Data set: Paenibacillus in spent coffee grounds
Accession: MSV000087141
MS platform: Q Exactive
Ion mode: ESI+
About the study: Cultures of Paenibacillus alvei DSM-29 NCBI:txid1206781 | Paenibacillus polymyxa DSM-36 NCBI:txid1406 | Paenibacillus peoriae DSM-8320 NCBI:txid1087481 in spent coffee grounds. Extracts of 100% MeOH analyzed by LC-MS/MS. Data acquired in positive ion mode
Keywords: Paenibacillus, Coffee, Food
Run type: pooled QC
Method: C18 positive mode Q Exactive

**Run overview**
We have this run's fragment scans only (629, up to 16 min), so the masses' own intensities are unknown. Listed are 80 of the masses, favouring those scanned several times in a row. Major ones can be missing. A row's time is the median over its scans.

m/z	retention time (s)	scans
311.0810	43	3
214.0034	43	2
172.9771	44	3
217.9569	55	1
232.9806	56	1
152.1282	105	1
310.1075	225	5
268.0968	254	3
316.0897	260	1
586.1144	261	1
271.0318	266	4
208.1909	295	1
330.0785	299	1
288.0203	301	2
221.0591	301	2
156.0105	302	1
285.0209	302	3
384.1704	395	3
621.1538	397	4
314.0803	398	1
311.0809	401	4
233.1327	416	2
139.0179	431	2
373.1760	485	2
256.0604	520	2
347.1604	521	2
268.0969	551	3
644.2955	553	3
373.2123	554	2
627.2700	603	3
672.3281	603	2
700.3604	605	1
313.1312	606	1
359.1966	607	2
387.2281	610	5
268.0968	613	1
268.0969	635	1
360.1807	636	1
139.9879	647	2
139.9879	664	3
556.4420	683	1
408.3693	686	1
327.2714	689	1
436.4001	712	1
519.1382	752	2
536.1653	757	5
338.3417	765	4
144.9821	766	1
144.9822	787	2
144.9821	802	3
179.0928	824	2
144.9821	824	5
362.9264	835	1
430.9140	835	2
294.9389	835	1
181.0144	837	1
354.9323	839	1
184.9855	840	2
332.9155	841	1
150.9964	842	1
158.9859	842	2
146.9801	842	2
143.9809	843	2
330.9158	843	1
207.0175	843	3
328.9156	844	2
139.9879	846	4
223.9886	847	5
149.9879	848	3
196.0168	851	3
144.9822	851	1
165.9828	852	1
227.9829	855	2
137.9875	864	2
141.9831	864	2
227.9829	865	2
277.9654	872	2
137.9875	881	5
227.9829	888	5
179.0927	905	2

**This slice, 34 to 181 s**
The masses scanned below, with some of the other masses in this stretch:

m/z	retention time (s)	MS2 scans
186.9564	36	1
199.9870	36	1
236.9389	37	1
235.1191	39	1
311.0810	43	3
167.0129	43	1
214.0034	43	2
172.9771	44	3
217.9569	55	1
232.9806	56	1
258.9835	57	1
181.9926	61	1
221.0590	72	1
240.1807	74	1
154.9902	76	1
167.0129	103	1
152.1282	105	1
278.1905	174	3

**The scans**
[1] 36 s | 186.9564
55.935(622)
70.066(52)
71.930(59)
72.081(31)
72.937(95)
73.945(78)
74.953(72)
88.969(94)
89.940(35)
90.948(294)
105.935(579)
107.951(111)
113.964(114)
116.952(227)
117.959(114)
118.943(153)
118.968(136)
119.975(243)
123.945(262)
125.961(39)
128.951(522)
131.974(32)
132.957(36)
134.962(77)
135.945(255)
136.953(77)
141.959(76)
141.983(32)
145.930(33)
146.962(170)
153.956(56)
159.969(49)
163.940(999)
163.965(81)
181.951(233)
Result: Reads as inorganic or metal-containing ion.

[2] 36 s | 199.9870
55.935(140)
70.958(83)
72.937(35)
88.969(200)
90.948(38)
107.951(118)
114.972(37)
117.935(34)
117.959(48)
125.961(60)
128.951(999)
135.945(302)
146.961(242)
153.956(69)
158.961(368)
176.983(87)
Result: Reads as inorganic or metal-containing ion.

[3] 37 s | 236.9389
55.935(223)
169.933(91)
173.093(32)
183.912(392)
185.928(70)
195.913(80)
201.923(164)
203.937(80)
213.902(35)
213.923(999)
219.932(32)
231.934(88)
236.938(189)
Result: Reads as inorganic or metal-containing ion.

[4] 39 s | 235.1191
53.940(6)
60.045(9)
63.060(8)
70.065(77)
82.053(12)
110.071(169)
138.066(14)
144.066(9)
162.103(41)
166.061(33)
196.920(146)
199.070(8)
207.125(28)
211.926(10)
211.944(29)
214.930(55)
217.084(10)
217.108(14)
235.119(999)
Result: [M+H]+ of C11H14N4O2, probably Cyclo(his-pro), O=C1C(Cc2cnc[nH]2)N=C(O)C2CCCN12.
Peak assignments: 235.119: precursor | 217.108: C11H13N4O+ (H2O lost) | 207.125: C10H15N4O+ (CO lost) | 166.061: C7H8N3O2+ (C4H7N lost) | 162.103: C9H12N3+ (C2H3NO2 lost) | 138.066: C6H8N3O+ (C5H7NO lost) | 110.071: C5H8N3+ histidine immonium | 70.065: C4H8N+ pyrrolinium (proline/pyrrolidine immonium) | 60.045: C2H6NO+
Chance of each structure for C11H14N4O2 [M+H]+: Cyclo(his-pro), O=C1C(Cc2cnc[nH]2)N=C(O)C2CCCN12 79% | something else 21%

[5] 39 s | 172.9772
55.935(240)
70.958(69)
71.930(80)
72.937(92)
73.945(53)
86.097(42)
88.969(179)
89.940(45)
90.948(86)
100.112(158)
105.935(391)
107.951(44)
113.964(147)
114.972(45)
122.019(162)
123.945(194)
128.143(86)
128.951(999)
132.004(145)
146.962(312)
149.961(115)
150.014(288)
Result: Reads as inorganic or metal-containing ion.

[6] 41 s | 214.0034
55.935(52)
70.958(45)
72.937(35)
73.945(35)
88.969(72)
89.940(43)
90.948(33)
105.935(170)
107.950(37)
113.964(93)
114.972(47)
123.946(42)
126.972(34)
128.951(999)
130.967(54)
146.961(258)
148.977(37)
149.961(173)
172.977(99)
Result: Reads as inorganic or metal-containing ion.

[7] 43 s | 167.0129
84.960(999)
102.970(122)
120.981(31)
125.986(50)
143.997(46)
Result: Reads as inorganic or metal-containing ion.

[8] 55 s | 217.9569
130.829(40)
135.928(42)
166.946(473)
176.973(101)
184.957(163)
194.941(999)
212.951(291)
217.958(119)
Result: Reads as inorganic or metal-containing ion.

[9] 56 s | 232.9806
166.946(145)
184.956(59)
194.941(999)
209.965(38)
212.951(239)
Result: Reads as inorganic or metal-containing ion.

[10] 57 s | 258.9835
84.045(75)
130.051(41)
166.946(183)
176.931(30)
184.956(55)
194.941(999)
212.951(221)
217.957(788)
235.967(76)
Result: Reads as inorganic or metal-containing ion.

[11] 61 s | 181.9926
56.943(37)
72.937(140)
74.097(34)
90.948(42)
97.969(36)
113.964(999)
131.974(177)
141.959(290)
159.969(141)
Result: Reads as inorganic or metal-containing ion.

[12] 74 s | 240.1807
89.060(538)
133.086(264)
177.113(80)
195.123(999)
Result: [M+NH4]+ of C10H22O5, probably 3,6,9,12-Tetraoxatetradecan-1-ol, CCOCCOCCOCCOCCO. Likely class: Organooxygen compounds.
Peak assignments: 195.123: C8H19O5+ (C2H7N lost) | 177.113: C8H17O4+ | 89.060: C4H9O2+
Chance of each structure for C10H22O5 [M+NH4]+: 3,6,9,12-Tetraoxatetradecan-1-ol, CCOCCOCCOCCOCCO 73% | something else 27%

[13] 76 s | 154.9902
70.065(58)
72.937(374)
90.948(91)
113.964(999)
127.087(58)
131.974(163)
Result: Reads as inorganic or metal-containing ion.

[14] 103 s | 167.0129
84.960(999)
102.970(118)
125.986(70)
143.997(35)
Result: Reads as inorganic or metal-containing ion.

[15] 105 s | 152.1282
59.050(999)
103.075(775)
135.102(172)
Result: [M+NH4]+ of C6H14O3, probably Diglyme, COCCOCCOC.
Peak assignments: 135.102: C6H15O3+ (NH3 lost) | 103.075: C5H11O2+ | 59.050: C3H7O+
Chance of each structure for C6H14O3 [M+NH4]+: Diglyme, COCCOCCOC 82% | something else 18%

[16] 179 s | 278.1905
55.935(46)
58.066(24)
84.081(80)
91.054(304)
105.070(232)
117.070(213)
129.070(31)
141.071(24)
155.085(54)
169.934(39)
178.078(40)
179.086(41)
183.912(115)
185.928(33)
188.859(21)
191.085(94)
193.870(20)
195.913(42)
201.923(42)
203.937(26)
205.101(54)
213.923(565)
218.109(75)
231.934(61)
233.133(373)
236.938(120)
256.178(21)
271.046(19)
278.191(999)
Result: Composition C20H24N+; not identified further.
Peak assignments: 278.191: precursor | 233.133: C18H17+ (C2H7N lost) | 218.109: C17H14+• | 205.101: C16H13+ (C4H11N lost) | 191.085: C15H11+ (C5H13N lost) | 179.086: C14H11+ (C6H13N lost) | 155.085: C12H11+ | 141.071: C11H9+ | 129.070: C10H9+ | 117.070: C9H9+ | 105.070: C8H9+ | 91.054: C7H7+ | 84.081: C5H10N+ | 58.066: C3H8N+

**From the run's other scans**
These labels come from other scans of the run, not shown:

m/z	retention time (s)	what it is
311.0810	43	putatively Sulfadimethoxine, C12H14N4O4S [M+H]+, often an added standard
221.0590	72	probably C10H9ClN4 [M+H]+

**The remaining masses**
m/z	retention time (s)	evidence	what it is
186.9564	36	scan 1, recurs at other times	probably an inorganic or metal-containing ion (perhaps background, or a peak's tail)
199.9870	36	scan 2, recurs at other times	probably an inorganic or metal-containing ion (perhaps background, or a peak's tail)
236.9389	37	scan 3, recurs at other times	probably an inorganic or metal-containing ion (perhaps background, or a peak's tail)
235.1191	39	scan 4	likely Cyclo(his-pro), C11H14N4O2 [M+H]+
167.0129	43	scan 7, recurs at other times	probably an inorganic or metal-containing ion (perhaps background, or a peak's tail)
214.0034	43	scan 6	probably an inorganic or metal-containing ion
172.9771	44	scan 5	probably an inorganic or metal-containing ion
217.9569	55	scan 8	probably an inorganic or metal-containing ion
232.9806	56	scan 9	probably an inorganic or metal-containing ion
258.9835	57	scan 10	probably an inorganic or metal-containing ion
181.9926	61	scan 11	probably an inorganic or metal-containing ion
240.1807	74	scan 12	likely 3,6,9,12-Tetraoxatetradecan-1-ol, C10H22O5 [M+NH4]+, usually a lab contaminant
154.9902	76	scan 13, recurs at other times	probably an inorganic or metal-containing ion (perhaps background, or a peak's tail)
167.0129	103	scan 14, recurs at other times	probably an inorganic or metal-containing ion (perhaps background, or a peak's tail)
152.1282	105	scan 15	likely Diglyme, C6H14O3 [M+NH4]+, usually a lab contaminant
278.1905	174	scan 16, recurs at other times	C20H24N+ (perhaps background, or a peak's tail)